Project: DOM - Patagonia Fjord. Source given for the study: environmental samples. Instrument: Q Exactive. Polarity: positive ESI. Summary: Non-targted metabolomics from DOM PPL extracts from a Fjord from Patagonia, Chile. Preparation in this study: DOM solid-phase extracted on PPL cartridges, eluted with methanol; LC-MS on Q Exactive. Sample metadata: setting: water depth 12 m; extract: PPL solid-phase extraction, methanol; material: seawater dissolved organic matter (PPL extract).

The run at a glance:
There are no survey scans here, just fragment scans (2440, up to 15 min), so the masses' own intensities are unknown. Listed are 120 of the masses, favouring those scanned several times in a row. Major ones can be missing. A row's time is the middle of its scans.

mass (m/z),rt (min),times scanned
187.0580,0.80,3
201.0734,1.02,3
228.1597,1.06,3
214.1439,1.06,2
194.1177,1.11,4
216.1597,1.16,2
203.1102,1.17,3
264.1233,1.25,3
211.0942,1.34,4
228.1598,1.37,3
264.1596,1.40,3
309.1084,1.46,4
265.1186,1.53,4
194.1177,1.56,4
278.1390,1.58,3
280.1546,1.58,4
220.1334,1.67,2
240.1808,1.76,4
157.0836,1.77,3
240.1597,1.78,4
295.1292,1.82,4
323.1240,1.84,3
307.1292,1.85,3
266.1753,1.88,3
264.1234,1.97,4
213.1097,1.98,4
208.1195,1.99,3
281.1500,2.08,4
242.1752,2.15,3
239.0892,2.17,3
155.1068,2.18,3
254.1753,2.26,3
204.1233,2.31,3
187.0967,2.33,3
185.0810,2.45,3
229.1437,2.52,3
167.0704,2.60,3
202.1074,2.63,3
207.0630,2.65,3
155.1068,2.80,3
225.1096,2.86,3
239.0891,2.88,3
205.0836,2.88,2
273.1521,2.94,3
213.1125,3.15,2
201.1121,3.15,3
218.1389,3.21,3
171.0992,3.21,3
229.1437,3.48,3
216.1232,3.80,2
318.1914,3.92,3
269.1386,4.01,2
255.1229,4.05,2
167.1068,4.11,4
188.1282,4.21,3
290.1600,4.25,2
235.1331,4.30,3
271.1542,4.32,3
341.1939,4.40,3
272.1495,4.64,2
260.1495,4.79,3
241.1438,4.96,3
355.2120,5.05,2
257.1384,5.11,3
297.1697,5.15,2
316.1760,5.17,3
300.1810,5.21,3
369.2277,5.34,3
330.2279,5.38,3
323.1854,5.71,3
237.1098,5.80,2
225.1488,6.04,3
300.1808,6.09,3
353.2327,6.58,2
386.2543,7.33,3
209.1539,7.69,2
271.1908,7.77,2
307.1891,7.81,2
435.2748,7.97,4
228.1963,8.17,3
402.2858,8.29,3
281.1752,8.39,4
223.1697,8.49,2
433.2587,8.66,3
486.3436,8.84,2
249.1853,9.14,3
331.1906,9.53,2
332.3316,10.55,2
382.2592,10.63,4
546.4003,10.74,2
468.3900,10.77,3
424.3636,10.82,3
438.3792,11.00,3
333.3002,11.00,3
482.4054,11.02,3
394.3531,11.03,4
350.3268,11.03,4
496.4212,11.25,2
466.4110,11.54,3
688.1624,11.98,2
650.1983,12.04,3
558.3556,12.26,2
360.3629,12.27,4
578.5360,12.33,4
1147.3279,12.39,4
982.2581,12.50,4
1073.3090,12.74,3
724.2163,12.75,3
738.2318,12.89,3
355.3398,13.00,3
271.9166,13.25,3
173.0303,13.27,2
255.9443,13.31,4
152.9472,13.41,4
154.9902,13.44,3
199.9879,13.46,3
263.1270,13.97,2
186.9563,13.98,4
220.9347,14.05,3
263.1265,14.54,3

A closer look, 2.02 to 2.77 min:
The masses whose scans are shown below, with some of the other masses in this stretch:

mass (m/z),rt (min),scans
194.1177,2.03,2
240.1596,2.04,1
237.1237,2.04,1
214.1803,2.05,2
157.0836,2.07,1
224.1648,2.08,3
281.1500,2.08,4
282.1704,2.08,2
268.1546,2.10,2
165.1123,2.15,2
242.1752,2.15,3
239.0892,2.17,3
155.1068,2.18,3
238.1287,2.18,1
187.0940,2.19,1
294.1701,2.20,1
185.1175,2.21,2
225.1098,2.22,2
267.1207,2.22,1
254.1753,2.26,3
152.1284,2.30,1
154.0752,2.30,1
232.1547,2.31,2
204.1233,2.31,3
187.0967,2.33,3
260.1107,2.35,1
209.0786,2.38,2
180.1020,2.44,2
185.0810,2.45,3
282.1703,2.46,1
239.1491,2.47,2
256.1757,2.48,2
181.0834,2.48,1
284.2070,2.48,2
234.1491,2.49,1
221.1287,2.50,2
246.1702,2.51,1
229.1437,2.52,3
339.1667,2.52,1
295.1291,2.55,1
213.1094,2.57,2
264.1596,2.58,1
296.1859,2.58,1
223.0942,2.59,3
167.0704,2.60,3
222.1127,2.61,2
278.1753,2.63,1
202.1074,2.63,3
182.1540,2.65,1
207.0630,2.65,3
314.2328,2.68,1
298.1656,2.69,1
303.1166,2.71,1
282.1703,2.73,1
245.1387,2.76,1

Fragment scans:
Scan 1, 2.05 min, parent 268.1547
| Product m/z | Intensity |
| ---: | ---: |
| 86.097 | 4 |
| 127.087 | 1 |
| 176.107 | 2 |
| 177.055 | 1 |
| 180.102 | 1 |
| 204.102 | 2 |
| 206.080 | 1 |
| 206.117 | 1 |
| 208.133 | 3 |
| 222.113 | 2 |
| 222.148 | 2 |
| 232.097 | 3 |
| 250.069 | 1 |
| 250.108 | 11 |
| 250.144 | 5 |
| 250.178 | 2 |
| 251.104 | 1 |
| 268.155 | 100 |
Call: Ion formula C14H22NO4+; adduct and structure open. Confidence 0.94.
Peak formulas, by exact mass:
  86.097: C5H12N+
  176.107: C11H14NO+ (C3H8O3 lost)
  180.102: C10H14NO2+ (C4H8O2 lost)
  204.102: C12H14NO2+
  206.080: C11H12NO3+
  206.117: C12H16NO2+ (C2H6O2 lost)
  208.133: C12H18NO2+ (C2H4O2 lost)
  222.113: C12H16NO3+ (C2H6O lost)
  222.148: C13H20NO2+ (CH2O2 lost)
  250.144: C14H20NO3+ (H2O lost)
  268.155: C14H22NO4+ (precursor)

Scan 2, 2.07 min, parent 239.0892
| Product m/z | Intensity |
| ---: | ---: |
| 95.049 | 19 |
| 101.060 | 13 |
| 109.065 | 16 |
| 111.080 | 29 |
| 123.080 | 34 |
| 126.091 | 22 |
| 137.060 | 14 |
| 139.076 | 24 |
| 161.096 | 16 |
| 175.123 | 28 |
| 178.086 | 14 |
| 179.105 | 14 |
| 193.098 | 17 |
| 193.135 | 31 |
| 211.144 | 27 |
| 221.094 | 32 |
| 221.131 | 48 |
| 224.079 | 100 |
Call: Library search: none. Formula: undetermined. Low-mass fragments fit 139.076 C8H11O2+, 111.080 C7H11O+, 109.065 C7H9O+, 101.060 C5H9O2+, 95.049 C6H7O+.

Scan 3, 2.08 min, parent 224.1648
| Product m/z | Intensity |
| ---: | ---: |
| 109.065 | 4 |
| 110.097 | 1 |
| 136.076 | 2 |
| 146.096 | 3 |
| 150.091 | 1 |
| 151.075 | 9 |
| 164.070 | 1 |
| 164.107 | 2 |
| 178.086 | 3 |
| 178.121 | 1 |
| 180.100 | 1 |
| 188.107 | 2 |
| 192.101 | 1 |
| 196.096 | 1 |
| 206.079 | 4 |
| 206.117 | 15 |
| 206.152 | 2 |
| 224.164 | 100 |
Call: Tentative composition C13H22NO2+.

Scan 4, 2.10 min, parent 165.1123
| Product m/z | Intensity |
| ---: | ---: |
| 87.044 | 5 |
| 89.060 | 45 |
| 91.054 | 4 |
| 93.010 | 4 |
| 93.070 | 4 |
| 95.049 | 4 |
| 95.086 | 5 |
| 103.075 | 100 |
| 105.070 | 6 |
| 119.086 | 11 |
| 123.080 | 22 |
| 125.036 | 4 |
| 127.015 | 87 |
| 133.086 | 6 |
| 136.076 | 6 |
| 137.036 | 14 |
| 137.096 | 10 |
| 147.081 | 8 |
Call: [M+H]+ of C7H16O4, probably Triethylene glycol monomethyl ether, COCCOCCOCCO. Confidence 0.70.
Peak formulas, by exact mass:
  87.044: C4H7O2+
  89.060: C4H9O2+ (C3H8O2 lost)
  93.070: C7H9+
  103.075: C5H11O2+ (C2H6O2 lost)
Possible structures for C7H16O4 [M+H]+ (probability):
  Triethylene glycol monomethyl ether, COCCOCCOCCO, p=0.70
  none of these, p=0.30

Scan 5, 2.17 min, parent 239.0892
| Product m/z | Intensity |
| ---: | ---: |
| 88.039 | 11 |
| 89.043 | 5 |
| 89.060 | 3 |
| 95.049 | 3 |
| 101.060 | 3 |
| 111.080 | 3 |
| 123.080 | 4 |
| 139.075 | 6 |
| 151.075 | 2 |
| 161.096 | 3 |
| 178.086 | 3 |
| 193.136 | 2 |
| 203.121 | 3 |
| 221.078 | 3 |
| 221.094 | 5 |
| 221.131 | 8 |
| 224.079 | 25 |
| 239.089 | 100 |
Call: Tentative composition C10H16NaO5+.

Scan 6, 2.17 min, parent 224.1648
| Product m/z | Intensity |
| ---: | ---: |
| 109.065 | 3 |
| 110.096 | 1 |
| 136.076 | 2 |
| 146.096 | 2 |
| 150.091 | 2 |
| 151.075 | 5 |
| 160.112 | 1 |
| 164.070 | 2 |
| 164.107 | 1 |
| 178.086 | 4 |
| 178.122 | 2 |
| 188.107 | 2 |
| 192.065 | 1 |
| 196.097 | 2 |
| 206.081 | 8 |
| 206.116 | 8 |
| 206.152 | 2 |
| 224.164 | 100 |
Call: Tentative composition C13H22NO2+.

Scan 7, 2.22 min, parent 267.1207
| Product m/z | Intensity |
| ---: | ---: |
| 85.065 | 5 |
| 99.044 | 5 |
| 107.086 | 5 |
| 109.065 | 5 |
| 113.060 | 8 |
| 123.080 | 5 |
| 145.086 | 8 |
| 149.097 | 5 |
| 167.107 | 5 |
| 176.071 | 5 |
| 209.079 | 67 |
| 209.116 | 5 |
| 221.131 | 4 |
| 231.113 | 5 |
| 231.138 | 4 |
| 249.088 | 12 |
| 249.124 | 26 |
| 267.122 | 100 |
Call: Tentative composition C12H20NaO5+. This scan alone may not settle the call. Confidence 0.77.
Peak formulas, by exact mass:
  85.065: C5H9O+
  99.044: C5H7O2+
  107.086: C8H11+
  109.065: C7H9O+
  113.060: C6H9O2+
  167.107: C10H15O2+
  209.079: C9H14NaO4+ (C3H6O lost)
  267.122: C12H20NaO5+ (precursor)

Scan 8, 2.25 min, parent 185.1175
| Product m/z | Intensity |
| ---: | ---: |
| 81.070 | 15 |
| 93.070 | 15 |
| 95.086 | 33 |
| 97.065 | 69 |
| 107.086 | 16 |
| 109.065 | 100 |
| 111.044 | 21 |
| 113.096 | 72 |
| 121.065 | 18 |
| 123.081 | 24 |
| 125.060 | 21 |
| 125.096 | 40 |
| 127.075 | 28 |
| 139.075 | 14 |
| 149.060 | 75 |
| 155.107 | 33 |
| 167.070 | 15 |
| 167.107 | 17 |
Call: Ion C10H17O3+, likely [M+H]+ of C10H16O3; structure open. Confidence 0.78.
Peak formulas, by exact mass:
  81.070: C6H9+
  93.070: C7H9+ (C3H8O3 lost)
  95.086: C7H11+ (C3H6O3 lost)
  97.065: C6H9O+ (C4H8O2 lost)
  107.086: C8H11+ (C2H6O3 lost)
  109.065: C7H9O+ (C3H8O2 lost)
  111.044: C6H7O2+ (C4H10O lost)
  113.096: C7H13O+ (C3H4O2 lost)
  121.065: C8H9O+
  125.060: C7H9O2+ (C3H8O lost)
  125.096: C8H13O+ (C2H4O2 lost)
  127.075: C7H11O2+ (C3H6O lost)
  139.075: C8H11O2+ (C2H6O lost)
  155.107: C9H15O2+ (CH2O lost)
  167.107: C10H15O2+ (H2O lost)

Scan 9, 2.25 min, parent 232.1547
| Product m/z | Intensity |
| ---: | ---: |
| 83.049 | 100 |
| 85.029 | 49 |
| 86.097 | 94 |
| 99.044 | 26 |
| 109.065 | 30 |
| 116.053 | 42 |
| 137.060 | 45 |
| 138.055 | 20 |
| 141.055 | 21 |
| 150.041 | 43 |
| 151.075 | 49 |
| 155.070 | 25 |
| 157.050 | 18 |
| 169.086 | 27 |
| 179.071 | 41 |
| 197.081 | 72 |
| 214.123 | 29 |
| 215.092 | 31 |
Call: Tentative composition C11H22NO4+. Confidence 0.87.
Peak formulas, by exact mass:
  83.049: C5H7O+
  85.029: C4H5O2+
  86.097: C5H12N+
  99.044: C5H7O2+
  109.065: C7H9O+
  137.060: C8H9O2+
  151.075: C9H11O2+
  155.070: C8H11O3+
  169.086: C9H13O3+

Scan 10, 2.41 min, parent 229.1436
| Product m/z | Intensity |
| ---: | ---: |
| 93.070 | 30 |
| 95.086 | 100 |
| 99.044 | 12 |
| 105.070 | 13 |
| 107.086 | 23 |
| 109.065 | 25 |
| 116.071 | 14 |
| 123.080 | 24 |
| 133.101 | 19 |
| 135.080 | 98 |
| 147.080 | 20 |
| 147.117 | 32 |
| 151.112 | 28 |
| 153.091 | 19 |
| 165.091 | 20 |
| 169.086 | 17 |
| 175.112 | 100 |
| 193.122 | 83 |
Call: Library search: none. Formula: undetermined. Precursor loses 2 H2O to 193.122, 3 H2O to 175.112. Low-mass fragments fit 151.112 C10H15O+, 109.065 C7H9O+, 107.086 C8H11+, 99.044 C5H7O2+, 95.086 C7H11+, 93.070 C7H9+.

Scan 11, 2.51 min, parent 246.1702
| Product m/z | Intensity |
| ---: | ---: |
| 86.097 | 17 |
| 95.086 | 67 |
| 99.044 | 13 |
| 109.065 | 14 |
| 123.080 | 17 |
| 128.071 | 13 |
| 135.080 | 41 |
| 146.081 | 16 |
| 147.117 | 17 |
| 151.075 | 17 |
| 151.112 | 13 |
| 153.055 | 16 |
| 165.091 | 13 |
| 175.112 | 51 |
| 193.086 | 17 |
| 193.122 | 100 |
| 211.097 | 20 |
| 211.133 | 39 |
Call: Ion C12H24NO4+, likely [M+NH4]+ of C12H20O4; structure open. Confidence 0.95.
Peak formulas, by exact mass:
  95.086: C7H11+
  99.044: C5H7O2+
  109.065: C7H9O+
  147.117: C11H15+
  151.075: C9H11O2+
  151.112: C10H15O+
  165.091: C10H13O2+
  175.112: C12H15O+
  193.122: C12H17O2+ (2 H2O + NH3 lost)
  211.133: C12H19O3+ (H2O + NH3 lost)

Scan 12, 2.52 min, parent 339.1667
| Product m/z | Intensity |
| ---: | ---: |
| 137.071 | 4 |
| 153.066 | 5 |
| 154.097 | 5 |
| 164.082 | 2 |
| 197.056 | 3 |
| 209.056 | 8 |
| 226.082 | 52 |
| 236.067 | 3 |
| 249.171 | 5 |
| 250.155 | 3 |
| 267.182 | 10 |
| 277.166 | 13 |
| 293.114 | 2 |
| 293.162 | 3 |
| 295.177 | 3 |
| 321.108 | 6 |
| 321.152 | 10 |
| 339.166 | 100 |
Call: Tentative composition C15H23N4O5+. Confidence 0.81.
Peak formulas, by exact mass:
  137.071: C7H9N2O+
  153.066: C7H9N2O2+
  154.097: C7H12N3O+
  164.082: C8H10N3O+
  197.056: C8H9N2O4+
  209.056: C9H9N2O4+
  226.082: C9H12N3O4+
  236.067: C10H10N3O4+
  249.171: C13H21N4O+ (C2H2O4 lost)
  250.155: C13H20N3O2+ (C2H3NO3 lost)
  267.182: C13H23N4O2+ (C2O3 lost)
  277.166: C14H21N4O2+ (CH2O3 lost)
  293.162: C14H21N4O3+ (CH2O2 lost)
  295.177: C14H23N4O3+ (CO2 lost)
  339.166: C15H23N4O5+ (precursor)

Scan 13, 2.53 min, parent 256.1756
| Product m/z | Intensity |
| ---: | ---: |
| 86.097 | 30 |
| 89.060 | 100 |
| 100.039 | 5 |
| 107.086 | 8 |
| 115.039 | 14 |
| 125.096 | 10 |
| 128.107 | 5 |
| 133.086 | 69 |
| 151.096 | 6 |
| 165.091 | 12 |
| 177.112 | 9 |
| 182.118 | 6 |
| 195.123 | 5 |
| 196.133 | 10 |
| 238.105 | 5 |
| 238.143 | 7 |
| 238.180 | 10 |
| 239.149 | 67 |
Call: Ion formula C10H26NO6+; adduct and structure open. Confidence 1.00.
Peak formulas, by exact mass:
  89.060: C4H9O2+
  107.086: C8H11+
  115.039: C5H7O3+
  125.096: C8H13O+
  151.096: C6H15O4+
  177.112: C8H17O4+
  195.123: C8H19O5+ (C2H7NO lost)
  239.149: C10H23O6+ (NH3 lost)

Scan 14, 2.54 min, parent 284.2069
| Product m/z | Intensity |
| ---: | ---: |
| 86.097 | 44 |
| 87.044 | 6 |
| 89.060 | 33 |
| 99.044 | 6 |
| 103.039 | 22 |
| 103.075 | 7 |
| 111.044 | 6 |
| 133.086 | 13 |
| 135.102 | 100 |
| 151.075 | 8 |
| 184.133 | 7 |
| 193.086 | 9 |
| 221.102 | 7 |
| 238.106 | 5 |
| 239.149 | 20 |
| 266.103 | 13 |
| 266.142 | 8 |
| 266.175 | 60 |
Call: Ion formula C12H30NO6+; adduct and structure open. Confidence 0.91.
Peak formulas, by exact mass:
  87.044: C4H7O2+
  89.060: C4H9O2+
  99.044: C5H7O2+
  103.039: C4H7O3+
  103.075: C5H11O2+
  111.044: C6H7O2+
  135.102: C6H15O3+
  151.075: C9H11O2+
  184.133: C10H18NO2+
  239.149: C10H23O6+ (C2H7N lost)

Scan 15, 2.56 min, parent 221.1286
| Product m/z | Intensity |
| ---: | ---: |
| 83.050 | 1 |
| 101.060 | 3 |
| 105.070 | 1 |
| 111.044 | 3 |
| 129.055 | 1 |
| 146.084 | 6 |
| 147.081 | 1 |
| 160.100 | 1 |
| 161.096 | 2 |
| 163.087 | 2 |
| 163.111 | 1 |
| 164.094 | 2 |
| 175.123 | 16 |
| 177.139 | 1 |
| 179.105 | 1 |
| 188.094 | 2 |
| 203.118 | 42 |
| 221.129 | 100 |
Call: Ion C12H17N2O2+, likely [M+H]+ of C12H16N2O2; structure open. Confidence 0.74.
Peak formulas, by exact mass:
  101.060: C5H9O2+
  111.044: C6H7O2+
  146.084: C9H10N2+•
  161.096: C11H13O+ (CH4N2O lost)
  163.087: C9H11N2O+ (C3H6O lost)
  175.123: C11H15N2+ (CH2O2 lost)
  203.118: C12H15N2O+ (H2O lost)
  221.129: C12H17N2O2+ (precursor)

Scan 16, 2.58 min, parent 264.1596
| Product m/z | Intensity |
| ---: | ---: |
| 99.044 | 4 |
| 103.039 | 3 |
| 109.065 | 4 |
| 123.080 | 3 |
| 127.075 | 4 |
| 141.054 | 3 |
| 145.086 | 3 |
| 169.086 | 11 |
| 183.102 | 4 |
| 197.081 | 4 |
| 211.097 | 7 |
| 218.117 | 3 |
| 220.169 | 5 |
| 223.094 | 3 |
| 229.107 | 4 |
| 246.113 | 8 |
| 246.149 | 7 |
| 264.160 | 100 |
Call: Ion formula C15H22NO3+; adduct and structure open. Confidence 1.00.
Peak formulas, by exact mass:
  99.044: C5H7O2+
  103.039: C4H7O3+
  109.065: C7H9O+
  127.075: C7H11O2+
  141.054: C7H9O3+
  169.086: C9H13O3+ (C6H9N lost)
  183.102: C10H15O3+ (C5H7N lost)
  218.117: C13H16NO2+ (C2H6O lost)
  220.169: C14H22NO+ (CO2 lost)
  246.149: C15H20NO2+ (H2O lost)
  264.160: C15H22NO3+ (precursor)

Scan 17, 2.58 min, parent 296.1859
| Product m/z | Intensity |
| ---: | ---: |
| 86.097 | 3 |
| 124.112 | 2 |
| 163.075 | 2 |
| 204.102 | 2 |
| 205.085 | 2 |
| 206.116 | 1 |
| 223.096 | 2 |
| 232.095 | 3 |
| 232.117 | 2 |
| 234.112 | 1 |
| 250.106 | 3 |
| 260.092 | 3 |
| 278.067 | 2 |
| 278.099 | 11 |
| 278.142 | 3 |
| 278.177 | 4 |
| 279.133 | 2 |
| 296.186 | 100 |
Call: Ion formula C16H26NO4+; adduct and structure open.

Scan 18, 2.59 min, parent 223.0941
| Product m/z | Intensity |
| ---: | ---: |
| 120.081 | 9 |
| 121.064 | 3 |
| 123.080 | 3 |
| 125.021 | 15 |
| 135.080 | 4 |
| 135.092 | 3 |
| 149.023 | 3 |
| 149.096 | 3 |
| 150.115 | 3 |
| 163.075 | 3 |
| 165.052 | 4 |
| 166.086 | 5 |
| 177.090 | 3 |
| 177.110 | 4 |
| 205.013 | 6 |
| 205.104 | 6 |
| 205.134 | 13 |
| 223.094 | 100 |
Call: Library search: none. Formula: undetermined. Low-mass fragments fit 120.081 C8H10N+. Often a marker: 120.081 (phenylalanine immonium); isomers are possible.

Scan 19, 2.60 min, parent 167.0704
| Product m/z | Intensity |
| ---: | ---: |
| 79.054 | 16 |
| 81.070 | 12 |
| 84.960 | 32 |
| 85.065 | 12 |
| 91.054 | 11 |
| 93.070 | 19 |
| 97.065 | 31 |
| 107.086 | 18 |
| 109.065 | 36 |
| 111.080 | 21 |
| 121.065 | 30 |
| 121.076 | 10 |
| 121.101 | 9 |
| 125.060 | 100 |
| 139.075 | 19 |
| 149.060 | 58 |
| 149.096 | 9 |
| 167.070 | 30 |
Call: Ion formula C9H11O3+; adduct and structure open. Confidence 1.00.
Peak formulas, by exact mass:
  79.054: C6H7+ (C3H4O3 lost)
  81.070: C6H9+ (C3H2O3 lost)
  85.065: C5H9O+ (C4H2O2 lost)
  91.054: C7H7+ (C2H4O3 lost)
  93.070: C7H9+ (C2H2O3 lost)
  97.065: C6H9O+ (C3H2O2 lost)
  109.065: C7H9O+ (C2H2O2 lost)
  111.080: C7H11O+ (C2O2 lost)
  121.065: C8H9O+ (CH2O2 lost)
  125.060: C7H9O2+ (C2H2O lost)
  139.075: C8H11O2+ (CO lost)
  149.060: C9H9O2+ (H2O lost)
  167.070: C9H11O3+ (precursor)

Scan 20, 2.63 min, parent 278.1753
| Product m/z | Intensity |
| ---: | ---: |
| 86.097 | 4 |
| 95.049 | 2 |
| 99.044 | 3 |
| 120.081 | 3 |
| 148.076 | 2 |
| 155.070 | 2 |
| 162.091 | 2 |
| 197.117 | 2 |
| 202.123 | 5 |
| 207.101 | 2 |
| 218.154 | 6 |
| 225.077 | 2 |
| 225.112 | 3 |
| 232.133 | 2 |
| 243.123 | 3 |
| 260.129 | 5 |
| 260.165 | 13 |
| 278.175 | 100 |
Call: Ion formula C16H24NO3+; adduct and structure open. Confidence 0.99.
Peak formulas, by exact mass:
  86.097: C5H12N+
  95.049: C6H7O+
  99.044: C5H7O2+
  120.081: C8H10N+
  148.076: C9H10NO+
  155.070: C8H11O3+
  162.091: C10H12NO+
  197.117: C11H17O3+ (C5H7N lost)
  202.123: C13H16NO+ (C3H8O2 lost)
  207.101: C12H15O3+ (C4H9N lost)
  218.154: C14H20NO+ (C2H4O2 lost)
  232.133: C14H18NO2+ (C2H6O lost)
  260.165: C16H22NO2+ (H2O lost)
  278.175: C16H24NO3+ (precursor)

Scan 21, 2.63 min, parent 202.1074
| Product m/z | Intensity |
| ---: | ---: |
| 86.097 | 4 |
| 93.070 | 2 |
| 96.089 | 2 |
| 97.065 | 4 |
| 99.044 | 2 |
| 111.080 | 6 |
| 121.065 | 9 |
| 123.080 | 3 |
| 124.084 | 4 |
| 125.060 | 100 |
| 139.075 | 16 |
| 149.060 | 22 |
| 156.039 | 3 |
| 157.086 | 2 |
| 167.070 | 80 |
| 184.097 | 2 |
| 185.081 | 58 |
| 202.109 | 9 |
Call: Ion formula C9H16NO4+; adduct and structure open. Confidence 1.00.
Peak formulas, by exact mass:
  111.080: C7H11O+ (C2H5NO3 lost)
  121.065: C8H9O+
  125.060: C7H9O2+ (C2H7NO2 lost)
  139.075: C8H11O2+ (CH5NO2 lost)
  149.060: C9H9O2+ (2 H2O + NH3 lost)
  167.070: C9H11O3+ (H2O + NH3 lost)
  185.081: C9H13O4+ (NH3 lost)
  202.109: C9H16NO4+ (precursor)

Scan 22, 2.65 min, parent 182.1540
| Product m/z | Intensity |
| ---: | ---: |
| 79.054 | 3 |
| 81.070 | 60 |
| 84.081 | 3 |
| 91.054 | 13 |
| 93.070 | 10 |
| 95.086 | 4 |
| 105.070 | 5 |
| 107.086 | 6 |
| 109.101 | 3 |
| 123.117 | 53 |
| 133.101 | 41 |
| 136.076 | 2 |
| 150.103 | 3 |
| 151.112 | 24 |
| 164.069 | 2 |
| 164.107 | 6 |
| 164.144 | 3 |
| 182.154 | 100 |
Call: Ion formula C11H20NO+; adduct and structure open. Confidence 1.00.
Peak formulas, by exact mass:
  79.054: C6H7+
  81.070: C6H9+
  84.081: C5H10N+ (C6H10O lost)
  91.054: C7H7+
  93.070: C7H9+ (C4H11NO lost)
  95.086: C7H11+ (C4H9NO lost)
  105.070: C8H9+
  107.086: C8H11+ (C3H9NO lost)
  109.101: C8H13+ (C3H7NO lost)
  123.117: C9H15+ (C2H5NO lost)
  151.112: C10H15O+ (CH5N lost)
  164.144: C11H18N+ (H2O lost)
  182.154: C11H20NO+ (precursor)

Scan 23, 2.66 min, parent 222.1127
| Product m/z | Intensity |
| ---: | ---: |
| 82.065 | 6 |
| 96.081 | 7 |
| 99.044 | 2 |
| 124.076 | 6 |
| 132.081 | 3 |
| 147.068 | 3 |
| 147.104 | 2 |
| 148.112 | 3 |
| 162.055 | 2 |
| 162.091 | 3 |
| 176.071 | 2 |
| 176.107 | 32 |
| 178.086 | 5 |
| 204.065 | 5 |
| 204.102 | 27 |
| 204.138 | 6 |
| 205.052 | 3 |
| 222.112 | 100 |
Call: Ion formula C12H16NO3+; adduct and structure open. Confidence 1.00.
Peak formulas, by exact mass:
  82.065: C5H8N+
  96.081: C6H10N+
  99.044: C5H7O2+
  124.076: C7H10NO+ (C5H6O2 lost)
  132.081: C9H10N+ (C3H6O3 lost)
  148.112: C10H14N+ (C2H2O3 lost)
  162.055: C9H8NO2+ (C3H8O lost)
  162.091: C10H12NO+ (C2H4O2 lost)
  176.071: C10H10NO2+ (C2H6O lost)
  176.107: C11H14NO+ (CH2O2 lost)
  178.086: C10H12NO2+ (C2H4O lost)
  204.102: C12H14NO2+ (H2O lost)
  222.112: C12H16NO3+ (precursor)

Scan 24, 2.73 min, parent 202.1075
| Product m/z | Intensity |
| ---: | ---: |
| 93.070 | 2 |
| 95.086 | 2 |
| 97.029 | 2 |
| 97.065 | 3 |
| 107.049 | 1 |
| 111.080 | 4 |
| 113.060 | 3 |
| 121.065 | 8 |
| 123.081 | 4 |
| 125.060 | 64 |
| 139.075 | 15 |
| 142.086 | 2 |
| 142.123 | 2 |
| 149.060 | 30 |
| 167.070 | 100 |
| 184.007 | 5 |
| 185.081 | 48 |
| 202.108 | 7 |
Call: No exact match. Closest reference: methyl 3,4,5-trihydroxycyclohexene-1-carboxylate, COC(=O)C1=CC(O)C(O)C(O)C1 ([M+CH3CN+H]+ 230.1023), shifted by -27.9949 (-CO). So [M+CH3CN+H]+ of C7H12O4. Treat the relationship as a lead only.
Peak formulas, by exact mass:
  97.029: C5H5O2+
  97.065: C6H9O+
  107.049: C7H7O+
  111.080: C7H11O+ (C2H5NO3 lost)
  121.065: C8H9O+
  125.060: C7H9O2+ (C2H7NO2 lost)
  139.075: C8H11O2+ (CH5NO2 lost)
  149.060: C9H9O2+ (2 H2O + NH3 lost)
  167.070: C9H11O3+ (H2O + NH3 lost)
  185.081: C9H13O4+ (NH3 lost)
  202.108: C9H16NO4+ (precursor)

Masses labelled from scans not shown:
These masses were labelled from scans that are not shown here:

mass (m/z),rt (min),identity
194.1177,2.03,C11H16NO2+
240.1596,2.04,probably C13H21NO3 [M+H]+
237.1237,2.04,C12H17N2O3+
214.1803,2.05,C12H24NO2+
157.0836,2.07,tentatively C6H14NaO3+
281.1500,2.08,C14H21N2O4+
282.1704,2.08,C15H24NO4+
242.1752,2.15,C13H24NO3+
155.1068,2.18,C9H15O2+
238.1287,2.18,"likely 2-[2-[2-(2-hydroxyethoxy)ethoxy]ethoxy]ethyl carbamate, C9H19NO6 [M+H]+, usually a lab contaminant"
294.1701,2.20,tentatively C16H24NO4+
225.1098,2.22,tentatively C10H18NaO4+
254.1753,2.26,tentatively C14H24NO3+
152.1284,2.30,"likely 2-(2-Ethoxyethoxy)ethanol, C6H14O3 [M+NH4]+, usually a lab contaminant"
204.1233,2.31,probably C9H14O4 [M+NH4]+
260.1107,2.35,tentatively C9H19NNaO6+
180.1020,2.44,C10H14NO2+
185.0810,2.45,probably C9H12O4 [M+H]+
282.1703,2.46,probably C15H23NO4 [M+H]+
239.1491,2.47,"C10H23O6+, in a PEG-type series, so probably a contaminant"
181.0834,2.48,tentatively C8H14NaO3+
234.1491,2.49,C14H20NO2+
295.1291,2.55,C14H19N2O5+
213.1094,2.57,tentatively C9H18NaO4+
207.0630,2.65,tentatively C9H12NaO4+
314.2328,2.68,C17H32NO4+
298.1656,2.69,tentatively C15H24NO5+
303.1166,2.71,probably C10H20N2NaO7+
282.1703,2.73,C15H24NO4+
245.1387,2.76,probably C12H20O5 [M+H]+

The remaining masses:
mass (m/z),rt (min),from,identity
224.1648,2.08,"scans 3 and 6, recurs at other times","tentatively C13H22NO2+ (perhaps background, or a peak's tail)"
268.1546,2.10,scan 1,C14H22NO4+
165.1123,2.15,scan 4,"likely Triethylene glycol monomethyl ether, C7H16O4 [M+H]+, usually a lab contaminant"
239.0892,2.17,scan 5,tentatively C10H16NaO5+
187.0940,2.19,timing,"probably [M+Na]+ of the molecule that gives 165.1123 (likely Triethylene glycol monomethyl ether), usually a lab contaminant"
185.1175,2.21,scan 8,probably C10H16O3 [M+H]+
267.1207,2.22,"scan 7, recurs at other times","tentatively C12H20NaO5+ (perhaps background, or a peak's tail)"
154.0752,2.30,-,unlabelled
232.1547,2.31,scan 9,tentatively C11H22NO4+
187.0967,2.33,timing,probably [M+H]+ of the molecule that gives 204.1233 (C9H14O4)
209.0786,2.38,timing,probably [M+Na]+ of the molecule that gives 204.1233 (C9H14O4)
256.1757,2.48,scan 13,"C10H26NO6+, in a PEG-type series, so probably a contaminant"
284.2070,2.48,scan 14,"C12H30NO6+, in a PEG-type series, so probably a contaminant"
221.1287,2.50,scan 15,probably C12H16N2O2 [M+H]+
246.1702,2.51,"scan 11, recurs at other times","probably C12H20O4 [M+NH4]+ (perhaps background, or a peak's tail)"
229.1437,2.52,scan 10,unlabelled
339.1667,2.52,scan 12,tentatively C15H23N4O5+
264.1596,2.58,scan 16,C15H22NO3+
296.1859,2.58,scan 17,probably C16H26NO4+
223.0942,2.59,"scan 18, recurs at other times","unlabelled (perhaps background, or a peak's tail)"
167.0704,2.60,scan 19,C9H11O3+
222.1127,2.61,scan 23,C12H16NO3+
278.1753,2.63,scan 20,C16H24NO3+
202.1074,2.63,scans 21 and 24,probably C7H12O4 [M+CH3CN+H]+
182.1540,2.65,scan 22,C11H20NO+

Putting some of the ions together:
- At 2.15 min, 2 masses probably come from one molecule, likely Triethylene glycol monomethyl ether (C7H16O4), usually a lab contaminant: 165.1123 [M+H]+ and 187.0940 [M+Na]+.
- At 2.31 min, 3 masses probably come from one molecule, C9H14O4: 204.1233 [M+NH4]+, 187.0967 [M+H]+ and 209.0786 [M+Na]+.